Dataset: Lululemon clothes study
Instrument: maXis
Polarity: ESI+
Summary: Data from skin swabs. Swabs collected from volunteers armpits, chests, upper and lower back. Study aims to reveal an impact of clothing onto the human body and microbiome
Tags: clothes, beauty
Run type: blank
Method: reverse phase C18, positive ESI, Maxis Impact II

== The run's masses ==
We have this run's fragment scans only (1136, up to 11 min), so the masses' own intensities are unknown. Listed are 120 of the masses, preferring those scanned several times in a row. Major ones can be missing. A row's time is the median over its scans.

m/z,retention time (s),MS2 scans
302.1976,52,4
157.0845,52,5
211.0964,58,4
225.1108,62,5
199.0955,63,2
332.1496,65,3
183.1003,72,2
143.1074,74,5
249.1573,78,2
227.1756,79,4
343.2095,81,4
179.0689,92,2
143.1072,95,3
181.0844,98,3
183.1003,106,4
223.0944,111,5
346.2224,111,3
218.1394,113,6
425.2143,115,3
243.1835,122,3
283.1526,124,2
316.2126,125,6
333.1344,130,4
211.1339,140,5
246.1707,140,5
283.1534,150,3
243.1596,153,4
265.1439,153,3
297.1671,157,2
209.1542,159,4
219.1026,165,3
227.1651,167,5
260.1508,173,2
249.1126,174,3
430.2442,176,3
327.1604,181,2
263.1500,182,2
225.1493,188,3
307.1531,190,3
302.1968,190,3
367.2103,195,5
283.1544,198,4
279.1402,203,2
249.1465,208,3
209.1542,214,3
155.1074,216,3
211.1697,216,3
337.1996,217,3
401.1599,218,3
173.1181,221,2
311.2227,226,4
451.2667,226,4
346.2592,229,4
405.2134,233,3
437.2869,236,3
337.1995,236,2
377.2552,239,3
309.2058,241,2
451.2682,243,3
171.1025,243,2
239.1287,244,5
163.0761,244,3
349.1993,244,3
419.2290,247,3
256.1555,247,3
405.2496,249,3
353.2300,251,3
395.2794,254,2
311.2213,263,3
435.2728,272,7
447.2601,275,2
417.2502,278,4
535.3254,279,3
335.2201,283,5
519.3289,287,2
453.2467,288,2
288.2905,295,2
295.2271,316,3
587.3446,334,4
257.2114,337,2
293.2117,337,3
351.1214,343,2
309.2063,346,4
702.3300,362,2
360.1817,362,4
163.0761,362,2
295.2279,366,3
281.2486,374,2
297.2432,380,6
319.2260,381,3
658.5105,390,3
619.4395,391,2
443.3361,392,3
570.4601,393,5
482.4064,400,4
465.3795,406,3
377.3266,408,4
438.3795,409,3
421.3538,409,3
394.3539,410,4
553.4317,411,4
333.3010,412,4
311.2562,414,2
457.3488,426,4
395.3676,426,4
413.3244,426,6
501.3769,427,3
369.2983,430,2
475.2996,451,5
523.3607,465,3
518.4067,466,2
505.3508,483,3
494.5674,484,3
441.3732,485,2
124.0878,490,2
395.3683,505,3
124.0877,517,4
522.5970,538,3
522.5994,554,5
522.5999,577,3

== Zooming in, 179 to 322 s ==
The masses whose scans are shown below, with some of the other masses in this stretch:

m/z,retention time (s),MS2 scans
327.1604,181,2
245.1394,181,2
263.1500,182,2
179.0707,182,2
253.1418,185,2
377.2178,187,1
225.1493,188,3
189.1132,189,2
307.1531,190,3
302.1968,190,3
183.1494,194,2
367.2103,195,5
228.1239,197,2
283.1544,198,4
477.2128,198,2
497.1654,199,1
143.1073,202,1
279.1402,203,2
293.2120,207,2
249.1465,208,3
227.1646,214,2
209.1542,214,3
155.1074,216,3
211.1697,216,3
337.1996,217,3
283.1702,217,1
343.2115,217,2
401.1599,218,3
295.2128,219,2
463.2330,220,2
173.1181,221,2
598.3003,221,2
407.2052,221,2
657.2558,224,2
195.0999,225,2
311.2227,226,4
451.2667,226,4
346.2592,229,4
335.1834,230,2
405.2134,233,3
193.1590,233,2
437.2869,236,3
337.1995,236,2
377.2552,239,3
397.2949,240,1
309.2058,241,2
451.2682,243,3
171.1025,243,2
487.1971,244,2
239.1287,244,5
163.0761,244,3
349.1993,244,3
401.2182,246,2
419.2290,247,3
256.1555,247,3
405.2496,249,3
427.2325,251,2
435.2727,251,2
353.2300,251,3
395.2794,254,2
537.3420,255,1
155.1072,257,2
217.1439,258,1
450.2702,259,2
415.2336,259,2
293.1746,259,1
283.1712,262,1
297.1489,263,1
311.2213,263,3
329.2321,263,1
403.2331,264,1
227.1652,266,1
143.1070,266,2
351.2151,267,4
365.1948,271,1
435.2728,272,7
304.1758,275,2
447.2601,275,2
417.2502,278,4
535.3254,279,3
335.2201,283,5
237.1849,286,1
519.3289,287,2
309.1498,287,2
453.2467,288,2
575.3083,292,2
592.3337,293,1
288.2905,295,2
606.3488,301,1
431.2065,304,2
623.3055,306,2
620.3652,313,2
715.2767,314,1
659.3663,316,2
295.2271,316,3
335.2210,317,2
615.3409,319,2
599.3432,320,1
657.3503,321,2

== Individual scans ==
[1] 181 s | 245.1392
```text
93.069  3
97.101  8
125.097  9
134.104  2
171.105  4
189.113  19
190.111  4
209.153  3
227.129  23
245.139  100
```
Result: Ion formula C12H21O5+; adduct and structure open.
Assigned peaks: 93.069 C7H9+ | 97.101 C7H13+ | 125.097 C8H13O+ | 189.113 C9H17O4+ loss of C3H4O | 227.129 C12H19O4+ loss of H2O | 245.139 C12H21O5+ (precursor)

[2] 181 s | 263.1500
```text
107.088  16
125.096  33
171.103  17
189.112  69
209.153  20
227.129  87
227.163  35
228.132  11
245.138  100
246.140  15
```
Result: Tentatively the lipid MG 9:1;O2 (C12H22O6, [M+H]+).
Assigned peaks: 125.096 C8H13O+ | 171.103 C9H15O3+ loss of C3H8O3 | 189.112 C9H17O4+ loss of C3H6O2 | 227.129 C12H19O4+ loss of 2 H2O | 245.138 C12H21O5+ loss of H2O

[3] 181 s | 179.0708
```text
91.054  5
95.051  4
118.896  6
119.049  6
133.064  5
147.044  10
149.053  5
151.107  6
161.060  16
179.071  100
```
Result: Ion formula C10H11O3+; adduct and structure open.
Assigned peaks: 91.054 C7H7+ loss of C3H4O3 | 95.051 C6H7O+ loss of C4H4O2 | 119.049 C8H7O+ loss of C2H4O2 | 133.064 C9H9O+ loss of CH2O2 | 147.044 C9H7O2+ loss of CH4O | 161.060 C10H9O2+ loss of H2O | 179.071 C10H11O3+ (precursor)

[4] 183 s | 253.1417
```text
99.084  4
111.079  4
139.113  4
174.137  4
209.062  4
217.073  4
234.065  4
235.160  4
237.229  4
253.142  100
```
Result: Best ion formula, uncertain: C12H22NaO4+. This scan alone may not settle the call.

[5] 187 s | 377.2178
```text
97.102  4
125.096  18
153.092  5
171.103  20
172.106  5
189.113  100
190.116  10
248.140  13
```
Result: Ion formula C18H33O8+; adduct and structure open. Likely class: Fatty Acyls.
Assigned peaks: 125.096 C8H13O+ | 153.092 C9H13O2+ | 171.103 C9H15O3+ | 189.113 C9H17O4+

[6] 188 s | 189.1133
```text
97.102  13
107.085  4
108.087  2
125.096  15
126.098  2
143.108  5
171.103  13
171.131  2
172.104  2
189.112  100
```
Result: Tentative: Azelaic acid (C9H16O4, [M+H]+), O=C(O)CCCCCCCC(=O)O, or a close isomer. Shorthand FA 9:1;O2. (Lipids and lipid-like molecules / Fatty Acyls).
Assigned peaks: 97.102 C7H13+ loss of C2H4O4 | 107.085 C8H11+ | 125.096 C8H13O+ loss of CH2O2 + H2O | 143.108 C8H15O2+ loss of CH2O2 | 171.103 C9H15O3+ loss of H2O | 189.112 C9H17O4+ (precursor)

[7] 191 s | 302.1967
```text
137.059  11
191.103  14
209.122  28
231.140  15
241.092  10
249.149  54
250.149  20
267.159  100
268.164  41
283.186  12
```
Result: Ion formula C15H28NO5+; adduct and structure open.
Assigned peaks: 137.059 C8H9O2+ | 231.140 C15H19O2+ | 249.149 C15H21O3+ loss of 2 H2O + NH3 | 267.159 C15H23O4+ loss of H2O + NH3

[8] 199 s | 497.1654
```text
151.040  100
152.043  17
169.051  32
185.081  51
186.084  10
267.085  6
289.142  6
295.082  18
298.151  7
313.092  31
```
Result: Likely formula C23H28O12 ([M+H]+, ion C23H29O12+). Likely class: Tannins.
Structure candidates for C23H28O12 [M+H]+, most likely first: 0.52 COc1cc(C(=O)OCC2OC(Oc3cc(OC)c(OC)c(OC)c3)C(O)C(O)C2O)ccc1O | 0.48 none of these
Assigned peaks: 151.040 C8H7O3+ | 169.051 C8H9O4+ | 185.081 C9H13O4+ | 267.085 C13H15O6+ | 289.142 C17H21O4+ | 295.082 C14H15O7+ | 313.092 C14H17O8+

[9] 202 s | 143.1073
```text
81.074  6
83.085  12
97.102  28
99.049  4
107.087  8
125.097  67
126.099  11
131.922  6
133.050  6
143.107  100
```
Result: Likely formula C8H14O2 ([M+H]+, ion C8H15O2+). Likely class: Lactones.
Structure candidates for C8H14O2 [M+H]+, most likely first: 0.21 CCCC1CCCC(=O)O1 | 0.12 gamma-Octanolactone, CCCCC1CCC(=O)O1 | 0.67 none of these
Assigned peaks: 83.085 C6H11+ loss of C2H4O2 | 97.102 C7H13+ loss of CH2O2 | 107.087 C8H11+ loss of 2 H2O | 125.097 C8H13O+ loss of H2O | 143.107 C8H15O2+ (precursor)

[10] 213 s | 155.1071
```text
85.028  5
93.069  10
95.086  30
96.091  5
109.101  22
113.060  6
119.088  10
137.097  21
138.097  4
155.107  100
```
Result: Ion formula C9H15O2+; adduct and structure open.
Assigned peaks: 85.028 C4H5O2+ loss of C5H10 | 93.069 C7H9+ loss of C2H6O2 | 95.086 C7H11+ loss of C2H4O2 | 109.101 C8H13+ loss of CH2O2 | 113.060 C6H9O2+ loss of C3H6 | 137.097 C9H13O+ loss of H2O | 155.107 C9H15O2+ (precursor)

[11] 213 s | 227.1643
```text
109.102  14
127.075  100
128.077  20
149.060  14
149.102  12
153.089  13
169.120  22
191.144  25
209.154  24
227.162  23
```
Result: Ion formula C13H23O3+; adduct and structure open.
Assigned peaks: 109.102 C8H13+ | 127.075 C7H11O2+ | 153.089 C9H13O2+ loss of C4H10O | 191.144 C13H19O+ loss of 2 H2O | 209.154 C13H21O2+ loss of H2O | 227.162 C13H23O3+ (precursor)

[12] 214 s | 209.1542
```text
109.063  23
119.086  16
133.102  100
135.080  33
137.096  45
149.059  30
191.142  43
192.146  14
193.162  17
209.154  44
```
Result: Ion formula C13H21O2+; adduct and structure open.
Assigned peaks: 109.063 C7H9O+ | 119.086 C9H11+ loss of C4H10O2 | 133.102 C10H13+ loss of C3H8O2 | 135.080 C9H11O+ loss of C4H10O | 137.096 C9H13O+ loss of C4H8O | 191.142 C13H19O+ loss of H2O | 209.154 C13H21O2+ (precursor)

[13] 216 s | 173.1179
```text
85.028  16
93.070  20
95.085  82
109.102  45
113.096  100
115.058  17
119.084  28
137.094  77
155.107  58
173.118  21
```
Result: Likely formula C9H16O3 ([M+H]+, ion C9H17O3+).
Assigned peaks: 85.028 C4H5O2+ loss of C5H12O | 93.070 C7H9+ | 95.085 C7H11+ loss of C2H6O3 | 109.102 C8H13+ loss of CH2O2 + H2O | 113.096 C7H13O+ loss of C2H4O2 | 119.084 C9H11+ loss of 3 H2O | 155.107 C9H15O2+ loss of H2O | 173.118 C9H17O3+ (precursor)

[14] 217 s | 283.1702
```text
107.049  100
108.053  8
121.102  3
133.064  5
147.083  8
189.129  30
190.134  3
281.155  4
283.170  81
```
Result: Ion formula C19H23O2+; adduct and structure open.
Structure candidates for C19H24O3 [M+H-H2O]+, most likely first: 0.10 Centrolobol, Oc1ccc(CCCCC(O)CCc2ccc(O)cc2)cc1 | 0.90 none of these
Assigned peaks: 107.049 C7H7O+ | 133.064 C9H9O+ | 189.129 C13H17O+ loss of C6H6O | 283.170 C19H23O2+ (precursor)

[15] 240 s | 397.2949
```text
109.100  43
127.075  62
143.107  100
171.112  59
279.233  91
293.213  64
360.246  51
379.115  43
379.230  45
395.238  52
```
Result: Best ion formula, uncertain: C23H41O5+. Much of the strong signal is not assigned to this ion.

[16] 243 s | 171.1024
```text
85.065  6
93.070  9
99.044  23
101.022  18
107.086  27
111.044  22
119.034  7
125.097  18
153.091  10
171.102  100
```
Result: Ion formula C9H15O3+; adduct and structure open.
Assigned peaks: 85.065 C5H9O+ loss of C4H6O2 | 93.070 C7H9+ loss of C2H6O3 | 99.044 C5H7O2+ loss of C4H8O | 101.022 C4H5O3+ loss of C5H10 | 107.086 C8H11+ loss of CH2O2 + H2O | 111.044 C6H7O2+ loss of C3H8O | 125.097 C8H13O+ loss of CH2O2 | 153.091 C9H13O2+ loss of H2O | 171.102 C9H15O3+ (precursor)

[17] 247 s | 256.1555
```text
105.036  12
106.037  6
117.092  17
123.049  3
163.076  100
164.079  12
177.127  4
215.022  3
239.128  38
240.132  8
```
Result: Likely formula C13H18O4 ([M+NH4]+, ion C13H22NO4+). Likely class: Benzene and substituted derivatives.
Assigned peaks: 117.092 C6H13O2+ | 163.076 C10H11O2+ | 177.127 C12H17O+ loss of CH5NO3 | 239.128 C13H19O4+ loss of NH3

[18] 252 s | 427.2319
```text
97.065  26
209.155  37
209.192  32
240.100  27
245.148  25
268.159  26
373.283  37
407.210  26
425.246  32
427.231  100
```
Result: Best ion formula, uncertain: C20H36NaO8+.
Assigned peaks: 97.065 C6H9O+ | 209.155 C13H21O2+ | 209.192 C14H25O+ | 427.231 C20H36NaO8+ (precursor)

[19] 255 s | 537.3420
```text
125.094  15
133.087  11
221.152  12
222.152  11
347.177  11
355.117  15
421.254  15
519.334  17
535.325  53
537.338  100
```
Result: Precursor loses H2O to 519.334. No formula scored well. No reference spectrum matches.

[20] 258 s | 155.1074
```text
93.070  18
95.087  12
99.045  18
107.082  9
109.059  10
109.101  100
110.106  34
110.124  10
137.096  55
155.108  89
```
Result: Likely formula C9H14O2 ([M+H]+, ion C9H15O2+).
Structure candidates for C9H14O2 [M+H]+, most likely first: 0.43 2-nonen-4-olide, CCCCCC1C=CC(=O)O1 | 0.05 2-butan-2-yl-2,3-dihydropyran-6-one, CCC(C)C1CC=CC(=O)O1 | 0.03 2-butyl-3-methyl-2H-furan-5-one, CCCCC1OC(=O)C=C1C | 0.49 none of these
Assigned peaks: 93.070 C7H9+ loss of C2H6O2 | 95.087 C7H11+ loss of C2H4O2 | 99.045 C5H7O2+ loss of C4H8 | 109.101 C8H13+ loss of CH2O2 | 137.096 C9H13O+ loss of H2O | 155.108 C9H15O2+ (precursor)

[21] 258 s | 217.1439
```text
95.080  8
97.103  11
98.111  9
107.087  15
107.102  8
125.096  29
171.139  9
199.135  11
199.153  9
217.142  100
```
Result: Likely formula C11H20O4 ([M+H]+, ion C11H21O4+).

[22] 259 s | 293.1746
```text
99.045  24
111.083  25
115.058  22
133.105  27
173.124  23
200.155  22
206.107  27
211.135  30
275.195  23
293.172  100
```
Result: Best ion formula, uncertain: C17H25O4+. Much of the strong signal is not assigned to this ion.

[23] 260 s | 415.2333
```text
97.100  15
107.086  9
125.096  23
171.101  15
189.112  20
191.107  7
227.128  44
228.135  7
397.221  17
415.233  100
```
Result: Ion formula C21H35O8+; adduct and structure open. May be an in-source fragment.
Assigned peaks: 97.100 C7H13+ | 107.086 C8H11+ | 125.096 C8H13O+ | 171.101 C9H15O3+ | 189.112 C9H17O4+ | 191.107 C12H15O2+ | 227.128 C12H19O4+ | 397.221 C21H33O7+ loss of H2O | 415.233 C21H35O8+ (precursor)

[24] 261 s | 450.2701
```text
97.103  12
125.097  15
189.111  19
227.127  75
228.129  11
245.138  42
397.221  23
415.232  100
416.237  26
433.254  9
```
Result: Best ion formula, uncertain: C21H40NO9+.
Assigned peaks: 97.103 C7H13+ | 125.097 C8H13O+ | 189.111 C9H17O4+ | 227.127 C12H19O4+ | 245.138 C12H21O5+ | 397.221 C21H33O7+ loss of 2 H2O + NH3 | 415.232 C21H35O8+ loss of H2O + NH3

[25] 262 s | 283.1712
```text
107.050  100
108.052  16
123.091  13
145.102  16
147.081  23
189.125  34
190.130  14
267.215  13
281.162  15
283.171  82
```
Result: Ion formula C19H23O2+; adduct and structure open. This scan alone may not settle the call.
Assigned peaks: 107.050 C7H7O+ | 145.102 C11H13+ | 147.081 C10H11O+ | 189.125 C13H17O+ loss of C6H6O | 283.171 C19H23O2+ (precursor)

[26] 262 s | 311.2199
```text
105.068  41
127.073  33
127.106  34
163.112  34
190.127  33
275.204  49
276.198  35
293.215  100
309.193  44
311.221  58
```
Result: Best ion formula, uncertain: C18H31O4+. This scan alone may not settle the call. Much of the strong signal is not assigned to this ion.

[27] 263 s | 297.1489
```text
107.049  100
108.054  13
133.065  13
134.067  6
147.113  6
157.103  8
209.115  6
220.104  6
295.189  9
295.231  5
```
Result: Likely formula C19H20O3 ([M+H]+, ion C19H21O3+).
Structure candidates for C19H20O3 [M+H]+, most likely first: 0.21 Platyphyllenone, O=C(C=CCCc1ccc(O)cc1)CCc1ccc(O)cc1 | 0.79 none of these
Assigned peaks: 107.049 C7H7O+ | 133.065 C9H9O+ | 157.103 C12H13+

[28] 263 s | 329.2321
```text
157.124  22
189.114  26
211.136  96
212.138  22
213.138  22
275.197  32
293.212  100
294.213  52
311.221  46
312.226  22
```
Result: Best ion formula, uncertain: C18H33O5+. Much of the strong signal is not assigned to this ion.

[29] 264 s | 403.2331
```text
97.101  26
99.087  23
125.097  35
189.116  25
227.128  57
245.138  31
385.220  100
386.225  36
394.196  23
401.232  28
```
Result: Precursor loses H2O to 385.220. Low-mass fragments fit 97.101 C7H13+. No formula scored well. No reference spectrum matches.

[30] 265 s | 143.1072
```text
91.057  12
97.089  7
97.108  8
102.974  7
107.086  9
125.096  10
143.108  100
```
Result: Likely formula C8H14O2 ([M+H]+, ion C8H15O2+).

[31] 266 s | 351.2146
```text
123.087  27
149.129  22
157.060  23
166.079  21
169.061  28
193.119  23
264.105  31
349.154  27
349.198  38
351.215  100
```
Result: Best ion formula, uncertain: C20H31O5+. This scan alone may not settle the call. Much of the strong signal is not assigned to this ion.

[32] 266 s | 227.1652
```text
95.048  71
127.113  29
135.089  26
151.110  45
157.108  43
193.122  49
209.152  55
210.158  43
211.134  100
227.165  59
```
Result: Best ion formula, uncertain: C13H23O3+.
Assigned peaks: 95.048 C6H7O+ | 127.113 C8H15O+ | 151.110 C10H15O+ loss of C3H8O2 | 193.122 C12H17O2+ | 209.152 C13H21O2+ loss of H2O | 211.134 C12H19O3+ loss of CH4 | 227.165 C13H23O3+ (precursor)

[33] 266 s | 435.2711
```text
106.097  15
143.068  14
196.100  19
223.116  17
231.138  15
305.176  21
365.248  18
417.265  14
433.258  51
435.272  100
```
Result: Precursor loses H2O to 417.265. Low-mass fragments fit 106.097 C3H12N3O+. No formula scored well. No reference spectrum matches.

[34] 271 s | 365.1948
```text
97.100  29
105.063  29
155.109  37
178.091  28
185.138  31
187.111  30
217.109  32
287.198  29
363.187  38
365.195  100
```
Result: Best ion formula, uncertain: C20H29O6+. Much of the strong signal is not assigned to this ion.

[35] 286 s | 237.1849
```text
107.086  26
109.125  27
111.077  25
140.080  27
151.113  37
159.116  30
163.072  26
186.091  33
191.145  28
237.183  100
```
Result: Best ion formula, uncertain: C15H25O2+.

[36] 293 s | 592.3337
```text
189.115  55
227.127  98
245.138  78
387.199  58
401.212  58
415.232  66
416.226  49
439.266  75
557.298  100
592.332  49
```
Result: Ion formula C28H50NO12+; adduct and structure open. This ion alone may not settle the call.
Assigned peaks: 227.127 C12H19O4+ | 245.138 C12H21O5+ | 387.199 C19H31O8+ | 415.232 C21H35O8+ | 416.226 C20H34NO8+ | 439.266 C24H39O7+ | 557.298 C28H45O11+ loss of H2O + NH3 | 592.332 C28H50NO12+ (precursor)

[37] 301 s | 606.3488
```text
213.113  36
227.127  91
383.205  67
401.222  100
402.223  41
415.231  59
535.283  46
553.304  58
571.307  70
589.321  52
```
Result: Ion formula C29H52NO12+; adduct and structure open. Likely class: Glycerolipids.
Assigned peaks: 213.113 C11H17O4+ | 227.127 C12H19O4+ | 383.205 C20H31O7+ | 401.222 C20H33O8+ | 415.231 C21H35O8+ | 553.304 C29H45O10+ loss of 2 H2O + NH3 | 571.307 C29H47O11+ loss of H2O + NH3 | 589.321 C29H49O12+ loss of NH3

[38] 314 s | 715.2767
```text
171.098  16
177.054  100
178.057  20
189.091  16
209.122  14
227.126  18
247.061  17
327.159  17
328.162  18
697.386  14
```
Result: Best ion formula, uncertain: C40H43O12+. This scan alone may not settle the call.
Structure candidates for C40H42O12 [M+H]+, most likely first: 0.28 COc1cc(C=CC(=O)OCC(Cc2ccc(O)c(OC)c2)C(COC(=O)C=Cc2ccc(O)c(OC)c2)Cc2ccc(O)c(OC)c2)ccc1O | 0.07 COc1ccc(C=CC(=O)OCC(Cc2ccc(O)c(OC)c2)C(COC(=O)C=Cc2ccc(O)c(OC)c2)Cc2ccc(O)c(OC)c2)cc1O | 0.03 COc1cc(C=CC(=O)Oc2ccc(CC(CO)C(CO)Cc3ccc(OC(=O)C=Cc4ccc(O)c(OC)c4)c(OC)c3)cc2OC)ccc1O | 0.62 none of these
Assigned peaks: 177.054 C10H9O3+ | 189.091 C12H13O2+ | 227.126 C12H19O4+ | 247.061 C13H11O5+ | 327.159 C20H23O4+

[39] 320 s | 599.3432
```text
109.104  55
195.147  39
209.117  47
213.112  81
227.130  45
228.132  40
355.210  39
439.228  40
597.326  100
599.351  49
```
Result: No formula scored well. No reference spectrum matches.

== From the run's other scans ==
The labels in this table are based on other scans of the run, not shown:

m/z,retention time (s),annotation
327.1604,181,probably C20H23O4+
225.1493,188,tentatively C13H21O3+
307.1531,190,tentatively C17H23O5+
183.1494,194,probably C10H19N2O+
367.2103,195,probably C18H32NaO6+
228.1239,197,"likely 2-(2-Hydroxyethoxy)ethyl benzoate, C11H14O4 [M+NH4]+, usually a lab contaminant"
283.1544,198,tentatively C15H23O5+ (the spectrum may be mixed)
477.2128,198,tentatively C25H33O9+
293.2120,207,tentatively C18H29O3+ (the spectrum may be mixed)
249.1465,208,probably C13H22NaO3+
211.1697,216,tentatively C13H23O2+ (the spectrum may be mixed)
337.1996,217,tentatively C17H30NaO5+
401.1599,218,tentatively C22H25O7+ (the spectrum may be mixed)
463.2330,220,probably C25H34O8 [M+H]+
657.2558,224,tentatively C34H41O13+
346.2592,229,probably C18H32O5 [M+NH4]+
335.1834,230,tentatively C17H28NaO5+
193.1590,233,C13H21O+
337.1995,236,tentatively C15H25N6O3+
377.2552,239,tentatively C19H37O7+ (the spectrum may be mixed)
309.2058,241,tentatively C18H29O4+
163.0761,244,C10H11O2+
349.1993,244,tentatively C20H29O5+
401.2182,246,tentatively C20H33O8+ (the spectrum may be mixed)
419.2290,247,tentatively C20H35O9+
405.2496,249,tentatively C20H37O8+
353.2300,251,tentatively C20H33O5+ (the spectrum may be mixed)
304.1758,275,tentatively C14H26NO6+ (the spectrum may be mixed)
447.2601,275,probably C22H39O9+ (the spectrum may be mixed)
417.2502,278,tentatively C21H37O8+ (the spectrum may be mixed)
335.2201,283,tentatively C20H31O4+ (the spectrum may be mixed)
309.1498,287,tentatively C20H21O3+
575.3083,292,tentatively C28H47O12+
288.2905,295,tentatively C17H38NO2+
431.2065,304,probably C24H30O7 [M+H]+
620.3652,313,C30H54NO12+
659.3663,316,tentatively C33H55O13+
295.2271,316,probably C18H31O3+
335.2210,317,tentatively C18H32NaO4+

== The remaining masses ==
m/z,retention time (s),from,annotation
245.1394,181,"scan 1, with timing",probably [M+H-H2O]+ of the molecule that gives 263.1500 (tentatively MG 9:1;O2)
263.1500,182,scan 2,"tentatively MG 9:1;O2, C12H22O6 [M+H]+"
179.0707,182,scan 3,C10H11O3+
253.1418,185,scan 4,tentatively C12H22NaO4+
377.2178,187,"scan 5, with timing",probably [2M+H]+ of the molecule that gives 189.1132 (tentatively Azelaic acid or an isomer)
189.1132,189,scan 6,"tentatively Azelaic acid or an isomer, C9H16O4 [M+H]+"
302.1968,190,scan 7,C15H28NO5+
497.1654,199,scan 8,probably C23H28O12 [M+H]+
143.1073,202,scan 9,probably C8H14O2 [M+H]+
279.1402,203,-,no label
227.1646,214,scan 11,C13H23O3+
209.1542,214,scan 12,C13H21O2+
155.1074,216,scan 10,C9H15O2+
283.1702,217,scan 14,C19H23O2+
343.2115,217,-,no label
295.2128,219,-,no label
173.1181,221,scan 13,probably C9H16O3 [M+H]+
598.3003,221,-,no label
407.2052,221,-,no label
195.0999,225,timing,probably [M+Na]+ of the molecule that gives 173.1181 (C9H16O3)
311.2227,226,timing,probably [M+H-H2O]+ of the molecule that gives 346.2592 (C18H32O5)
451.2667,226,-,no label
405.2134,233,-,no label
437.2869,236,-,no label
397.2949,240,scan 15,tentatively C23H41O5+ (the spectrum may be mixed)
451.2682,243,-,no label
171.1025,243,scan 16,C9H15O3+
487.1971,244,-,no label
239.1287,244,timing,probably [M+H]+ of the molecule that gives 256.1555 (C13H18O4)
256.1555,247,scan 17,probably C13H18O4 [M+NH4]+
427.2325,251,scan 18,tentatively C20H36NaO8+
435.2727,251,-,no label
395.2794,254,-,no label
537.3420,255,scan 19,no label
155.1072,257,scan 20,probably C9H14O2 [M+H]+
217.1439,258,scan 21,probably C11H20O4 [M+H]+
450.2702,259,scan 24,tentatively C21H40NO9+
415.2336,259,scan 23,probably C21H35O8+
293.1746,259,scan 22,tentatively C17H25O4+ (the spectrum may be mixed)
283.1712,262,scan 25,probably C19H23O2+
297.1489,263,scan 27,probably C19H20O3 [M+H]+
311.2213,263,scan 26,tentatively C18H31O4+ (the spectrum may be mixed)
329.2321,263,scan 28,tentatively C18H33O5+ (the spectrum may be mixed)
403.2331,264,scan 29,no label
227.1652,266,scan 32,tentatively C13H23O3+
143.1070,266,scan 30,probably C8H14O2 [M+H]+
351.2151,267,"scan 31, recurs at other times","tentatively C20H31O5+ (the spectrum may be mixed) (perhaps background, or a peak's tail)"
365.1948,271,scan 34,tentatively C20H29O6+ (the spectrum may be mixed)
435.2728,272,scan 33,no label
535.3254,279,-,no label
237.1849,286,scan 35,tentatively C15H25O2+
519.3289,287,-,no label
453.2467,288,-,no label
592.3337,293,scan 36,probably C28H50NO12+
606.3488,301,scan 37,C29H52NO12+
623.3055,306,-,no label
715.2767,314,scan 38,tentatively C40H43O12+
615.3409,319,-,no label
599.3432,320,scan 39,no label
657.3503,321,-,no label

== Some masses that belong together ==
- At 182 s, 2 masses probably come from one molecule, tentatively MG 9:1;O2 (C12H22O6): 263.1500 [M+H]+ and 245.1394 [M+H-H2O]+.
- At 189 s, 2 masses probably come from one molecule, tentatively Azelaic acid or an isomer (C9H16O4): 189.1132 [M+H]+ and 377.2178 [2M+H]+.
- At 221 s, 2 masses probably come from one molecule, C9H16O3: 173.1181 [M+H]+ and 195.0999 [M+Na]+.
- At 229 s, 2 masses probably come from one molecule, C18H32O5: 346.2592 [M+NH4]+ and 311.2227 [M+H-H2O]+.
- At 247 s, 2 masses probably come from one molecule, C13H18O4: 256.1555 [M+NH4]+ and 239.1287 [M+H]+.